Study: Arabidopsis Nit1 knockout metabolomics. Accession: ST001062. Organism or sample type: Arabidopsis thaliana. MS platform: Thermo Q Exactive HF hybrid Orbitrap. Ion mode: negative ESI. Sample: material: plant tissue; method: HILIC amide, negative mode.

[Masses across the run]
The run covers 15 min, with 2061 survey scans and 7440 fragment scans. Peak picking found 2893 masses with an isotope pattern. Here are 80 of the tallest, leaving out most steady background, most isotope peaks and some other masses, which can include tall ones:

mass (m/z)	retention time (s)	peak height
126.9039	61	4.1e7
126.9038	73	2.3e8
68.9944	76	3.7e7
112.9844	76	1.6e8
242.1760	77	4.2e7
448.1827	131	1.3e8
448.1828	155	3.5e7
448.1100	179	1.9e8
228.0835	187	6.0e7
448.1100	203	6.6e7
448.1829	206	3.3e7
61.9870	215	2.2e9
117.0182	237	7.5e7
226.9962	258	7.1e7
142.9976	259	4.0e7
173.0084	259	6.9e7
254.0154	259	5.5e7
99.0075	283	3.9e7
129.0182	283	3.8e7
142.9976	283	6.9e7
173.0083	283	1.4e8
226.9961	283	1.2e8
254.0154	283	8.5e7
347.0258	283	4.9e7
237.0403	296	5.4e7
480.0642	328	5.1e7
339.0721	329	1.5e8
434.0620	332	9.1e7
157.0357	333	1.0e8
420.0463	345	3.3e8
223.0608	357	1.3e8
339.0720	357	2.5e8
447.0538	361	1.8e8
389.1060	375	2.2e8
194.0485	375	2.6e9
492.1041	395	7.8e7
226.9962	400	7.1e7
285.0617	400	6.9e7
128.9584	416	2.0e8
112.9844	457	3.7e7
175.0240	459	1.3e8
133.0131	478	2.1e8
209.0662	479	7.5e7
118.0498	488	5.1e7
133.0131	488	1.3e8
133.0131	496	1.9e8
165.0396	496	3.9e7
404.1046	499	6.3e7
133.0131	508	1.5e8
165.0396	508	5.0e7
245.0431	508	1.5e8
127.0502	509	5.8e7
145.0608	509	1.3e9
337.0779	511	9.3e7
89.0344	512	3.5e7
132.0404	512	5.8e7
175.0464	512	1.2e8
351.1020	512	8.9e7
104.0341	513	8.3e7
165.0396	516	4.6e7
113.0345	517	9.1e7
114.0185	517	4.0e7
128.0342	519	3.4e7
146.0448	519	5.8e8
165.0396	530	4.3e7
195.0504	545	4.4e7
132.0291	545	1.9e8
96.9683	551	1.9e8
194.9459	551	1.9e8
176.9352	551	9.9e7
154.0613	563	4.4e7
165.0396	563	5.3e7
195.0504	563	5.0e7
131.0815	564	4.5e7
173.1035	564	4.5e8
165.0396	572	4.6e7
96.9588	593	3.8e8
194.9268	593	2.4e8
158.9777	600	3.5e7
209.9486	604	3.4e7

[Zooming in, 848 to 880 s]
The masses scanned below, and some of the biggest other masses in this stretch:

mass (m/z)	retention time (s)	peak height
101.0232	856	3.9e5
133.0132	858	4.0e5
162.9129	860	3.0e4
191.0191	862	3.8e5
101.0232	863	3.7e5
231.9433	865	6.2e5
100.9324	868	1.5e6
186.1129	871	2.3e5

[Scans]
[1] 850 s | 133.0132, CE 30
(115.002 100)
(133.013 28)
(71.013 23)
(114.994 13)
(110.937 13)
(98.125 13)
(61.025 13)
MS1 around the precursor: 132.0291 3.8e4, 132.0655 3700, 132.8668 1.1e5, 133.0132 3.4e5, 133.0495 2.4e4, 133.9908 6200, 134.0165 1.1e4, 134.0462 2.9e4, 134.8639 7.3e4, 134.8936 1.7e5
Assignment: The ion is C4H5O5-.
Annotated peaks: 133.013 precursor | 115.002 C4H3O4- loss of H2O | 71.013 C3H3O2- loss of CH2O3

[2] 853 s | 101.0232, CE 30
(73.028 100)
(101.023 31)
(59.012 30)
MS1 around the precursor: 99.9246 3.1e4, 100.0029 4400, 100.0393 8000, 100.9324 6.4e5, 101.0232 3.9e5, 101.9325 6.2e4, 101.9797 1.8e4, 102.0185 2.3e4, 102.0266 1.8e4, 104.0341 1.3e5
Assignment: The ion is C4H5O3-.
Annotated peaks: 101.023 precursor | 73.028 C3H5O2- loss of CO | 59.012 C2H3O2- loss of C2H2O

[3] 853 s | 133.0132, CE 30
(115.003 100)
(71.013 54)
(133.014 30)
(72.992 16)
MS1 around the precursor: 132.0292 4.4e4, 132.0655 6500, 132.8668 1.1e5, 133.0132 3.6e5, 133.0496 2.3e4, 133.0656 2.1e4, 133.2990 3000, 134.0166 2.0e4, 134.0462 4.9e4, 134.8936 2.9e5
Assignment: The ion is C4H5O5-.
Annotated peaks: 133.014 precursor | 115.003 C4H3O4- loss of H2O | 72.992 C2HO3- loss of C2H4O2 | 71.013 C3H3O2- loss of CH2O3

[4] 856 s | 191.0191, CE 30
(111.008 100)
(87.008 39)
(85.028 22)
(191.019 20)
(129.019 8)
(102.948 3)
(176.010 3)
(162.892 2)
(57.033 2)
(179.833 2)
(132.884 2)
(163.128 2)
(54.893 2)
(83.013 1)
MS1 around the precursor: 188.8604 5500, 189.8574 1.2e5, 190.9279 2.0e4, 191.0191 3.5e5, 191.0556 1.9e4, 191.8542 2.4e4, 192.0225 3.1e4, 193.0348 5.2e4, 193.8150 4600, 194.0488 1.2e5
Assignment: Level 2: Citric acid | C6H8O7 | [M-H]- | O=C(O)CC(O)(CC(=O)O)C(=O)O. (Organic acids and derivatives / Carboxylic acids and derivatives).
Annotated peaks: 191.019 precursor | 129.019 C5H5O4- loss of CH2O3 | 111.008 C5H3O3- loss of CH4O4 | 87.008 C3H3O3- | 85.028 C4H5O2- | 57.033 C3H5O-

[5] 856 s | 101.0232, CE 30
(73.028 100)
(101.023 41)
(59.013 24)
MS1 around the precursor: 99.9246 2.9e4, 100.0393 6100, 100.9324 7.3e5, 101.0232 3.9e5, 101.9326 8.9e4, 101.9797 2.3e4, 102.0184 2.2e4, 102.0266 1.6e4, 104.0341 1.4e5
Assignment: The ion is C4H5O3-.
Annotated peaks: 101.023 precursor | 73.028 C3H5O2- loss of CO | 59.013 C2H3O2- loss of C2H2O

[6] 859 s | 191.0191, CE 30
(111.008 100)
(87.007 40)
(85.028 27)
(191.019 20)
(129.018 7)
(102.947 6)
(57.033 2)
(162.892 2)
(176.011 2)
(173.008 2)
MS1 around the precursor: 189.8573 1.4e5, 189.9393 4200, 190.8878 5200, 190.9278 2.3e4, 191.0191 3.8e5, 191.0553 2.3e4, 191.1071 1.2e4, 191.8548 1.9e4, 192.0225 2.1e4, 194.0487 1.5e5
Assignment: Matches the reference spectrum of Citric acid. Formula C6H8O7, ion [M-H]-, structure C(=O)(O)C(O)(CC(=O)O)CC(=O)O.
Annotated peaks: 191.019 precursor | 173.008 C6H5O6- loss of H2O | 129.018 C5H5O4- loss of CH2O3 | 111.008 C5H3O3- loss of CH4O4 | 87.007 C3H3O3- | 85.028 C4H5O2- | 57.033 C3H5O-

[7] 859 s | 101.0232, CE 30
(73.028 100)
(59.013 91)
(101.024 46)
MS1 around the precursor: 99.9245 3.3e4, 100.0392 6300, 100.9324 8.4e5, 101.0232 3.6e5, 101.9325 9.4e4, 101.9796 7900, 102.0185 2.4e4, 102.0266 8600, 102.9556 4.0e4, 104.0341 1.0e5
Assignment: The ion is C4H5O3-.
Annotated peaks: 101.024 precursor | 73.028 C3H5O2- loss of CO | 59.013 C2H3O2- loss of C2H2O

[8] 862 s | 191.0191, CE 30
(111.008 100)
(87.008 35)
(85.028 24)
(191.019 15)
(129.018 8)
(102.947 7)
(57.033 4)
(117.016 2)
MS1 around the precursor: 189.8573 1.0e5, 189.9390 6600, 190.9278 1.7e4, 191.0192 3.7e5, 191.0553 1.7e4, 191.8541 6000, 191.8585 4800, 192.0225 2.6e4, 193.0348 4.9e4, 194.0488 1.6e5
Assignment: [M-H]-, C6H8O7, O=C(O)CC(O)(CC(=O)O)C(=O)O, Citric acid [level 2]. Class: Organic acids and derivatives > Carboxylic acids and derivatives.
Annotated peaks: 191.019 precursor | 129.018 C5H5O4- loss of CH2O3 | 111.008 C5H3O3- loss of CH4O4 | 87.008 C3H3O3- | 85.028 C4H5O2- | 57.033 C3H5O-

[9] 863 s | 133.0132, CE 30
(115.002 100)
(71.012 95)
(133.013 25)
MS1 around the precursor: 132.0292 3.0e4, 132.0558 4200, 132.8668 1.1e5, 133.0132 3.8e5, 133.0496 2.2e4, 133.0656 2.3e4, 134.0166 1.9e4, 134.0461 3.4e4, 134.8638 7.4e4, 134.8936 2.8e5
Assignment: The ion is C4H5O5-.
Annotated peaks: 133.013 precursor | 115.002 C4H3O4- loss of H2O | 71.012 C3H3O2- loss of CH2O3

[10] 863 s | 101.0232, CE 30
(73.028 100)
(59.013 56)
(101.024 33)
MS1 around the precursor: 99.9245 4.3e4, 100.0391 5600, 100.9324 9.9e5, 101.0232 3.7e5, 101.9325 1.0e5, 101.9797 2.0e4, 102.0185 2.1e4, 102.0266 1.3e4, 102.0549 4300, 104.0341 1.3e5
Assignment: The ion is C4H5O3-.
Annotated peaks: 101.024 precursor | 73.028 C3H5O2- loss of CO | 59.013 C2H3O2- loss of C2H2O

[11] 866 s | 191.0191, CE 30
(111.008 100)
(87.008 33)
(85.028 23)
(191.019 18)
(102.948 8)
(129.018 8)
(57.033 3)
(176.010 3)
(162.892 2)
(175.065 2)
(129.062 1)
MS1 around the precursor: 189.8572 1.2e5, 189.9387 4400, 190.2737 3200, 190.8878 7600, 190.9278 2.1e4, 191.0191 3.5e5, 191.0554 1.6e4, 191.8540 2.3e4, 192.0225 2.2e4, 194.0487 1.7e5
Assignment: [M-H]-, C6H8O7, O=C(O)CC(O)(CC(=O)O)C(=O)O, Citric acid [level 2]. (Carboxylic acids and derivatives).
Annotated peaks: 191.019 precursor | 129.018 C5H5O4- loss of CH2O3 | 111.008 C5H3O3- loss of CH4O4 | 87.008 C3H3O3- | 85.028 C4H5O2- | 57.033 C3H5O-

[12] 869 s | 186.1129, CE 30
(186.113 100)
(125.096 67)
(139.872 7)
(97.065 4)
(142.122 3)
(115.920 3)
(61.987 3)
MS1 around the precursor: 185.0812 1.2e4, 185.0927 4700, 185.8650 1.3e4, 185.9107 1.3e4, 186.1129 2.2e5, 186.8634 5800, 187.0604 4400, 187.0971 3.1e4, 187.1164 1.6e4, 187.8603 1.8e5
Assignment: [M-H]- of C9H17NO3; best candidate, uncertain: 9-amino-9-oxononanoic acid, NC(=O)CCCCCCCC(=O)O. Class: Fatty Acyls.
Ranked candidates for C9H17NO3 [M-H]-: 9-amino-9-oxononanoic acid, NC(=O)CCCCCCCC(=O)O: 0.50 | 8-amino-2-methyl-8-oxooctanoic acid, CC(CCCCCC(N)=O)C(=O)O: 0.04 | none of these: 0.46
Annotated peaks: 186.113 precursor | 142.122 C8H16NO- loss of CO2 | 125.096 C8H13O- loss of CH3NO2 | 97.065 C6H9O- loss of C3H7NO2

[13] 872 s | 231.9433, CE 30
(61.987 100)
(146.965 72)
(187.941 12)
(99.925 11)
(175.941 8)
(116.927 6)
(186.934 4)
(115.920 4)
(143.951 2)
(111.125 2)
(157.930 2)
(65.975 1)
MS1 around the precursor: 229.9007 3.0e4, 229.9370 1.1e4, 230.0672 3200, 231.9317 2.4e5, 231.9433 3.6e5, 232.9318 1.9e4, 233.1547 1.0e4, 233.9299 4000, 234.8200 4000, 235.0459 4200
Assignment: Likely inorganic or metal-containing ion.

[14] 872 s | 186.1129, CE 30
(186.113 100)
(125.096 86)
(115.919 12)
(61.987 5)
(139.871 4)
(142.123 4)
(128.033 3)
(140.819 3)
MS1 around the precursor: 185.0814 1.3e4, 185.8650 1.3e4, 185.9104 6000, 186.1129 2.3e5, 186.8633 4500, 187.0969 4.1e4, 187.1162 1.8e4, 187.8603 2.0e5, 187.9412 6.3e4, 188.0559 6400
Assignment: [M-H]- of C9H17NO3; best candidate, uncertain: 9-amino-9-oxononanoic acid, NC(=O)CCCCCCCC(=O)O.
Ranked candidates for C9H17NO3 [M-H]-: 9-amino-9-oxononanoic acid, NC(=O)CCCCCCCC(=O)O: 0.58 | 3-(2-amino-2-oxoethyl)-5-methylhexanoic acid, CC(C)CC(CC(N)=O)CC(=O)O: 0.04 | none of these: 0.38
Annotated peaks: 186.113 precursor | 142.123 C8H16NO- loss of CO2 | 125.096 C8H13O- loss of CH3NO2

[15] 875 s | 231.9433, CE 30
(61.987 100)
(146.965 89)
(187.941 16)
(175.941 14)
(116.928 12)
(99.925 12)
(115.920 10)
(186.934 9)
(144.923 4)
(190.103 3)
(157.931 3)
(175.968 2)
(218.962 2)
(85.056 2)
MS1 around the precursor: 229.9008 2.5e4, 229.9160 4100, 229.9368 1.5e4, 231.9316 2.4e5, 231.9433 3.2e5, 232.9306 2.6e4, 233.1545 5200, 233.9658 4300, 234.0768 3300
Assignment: Likely inorganic or metal-containing ion.

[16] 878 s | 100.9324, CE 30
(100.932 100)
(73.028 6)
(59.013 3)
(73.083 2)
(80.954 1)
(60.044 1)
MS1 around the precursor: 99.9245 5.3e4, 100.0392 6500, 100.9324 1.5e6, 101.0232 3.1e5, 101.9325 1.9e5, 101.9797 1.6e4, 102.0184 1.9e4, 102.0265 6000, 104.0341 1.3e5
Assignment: Unknown.

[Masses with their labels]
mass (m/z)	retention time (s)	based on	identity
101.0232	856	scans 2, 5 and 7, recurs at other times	C4H5O3- (perhaps background, or a peak's tail)
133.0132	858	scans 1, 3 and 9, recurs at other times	C4H5O5- (perhaps background, or a peak's tail)
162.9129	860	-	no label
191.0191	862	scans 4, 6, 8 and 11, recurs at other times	putatively Citric acid, C6H8O7 [M-H]- (perhaps background, or a peak's tail)
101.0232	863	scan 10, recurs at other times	C4H5O3- (perhaps background, or a peak's tail)
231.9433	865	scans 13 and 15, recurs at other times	probably an inorganic or metal-containing ion (perhaps background, or a peak's tail)
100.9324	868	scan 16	no label
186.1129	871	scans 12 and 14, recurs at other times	tentatively 9-amino-9-oxononanoic acid, C9H17NO3 [M-H]- (perhaps background, or a peak's tail)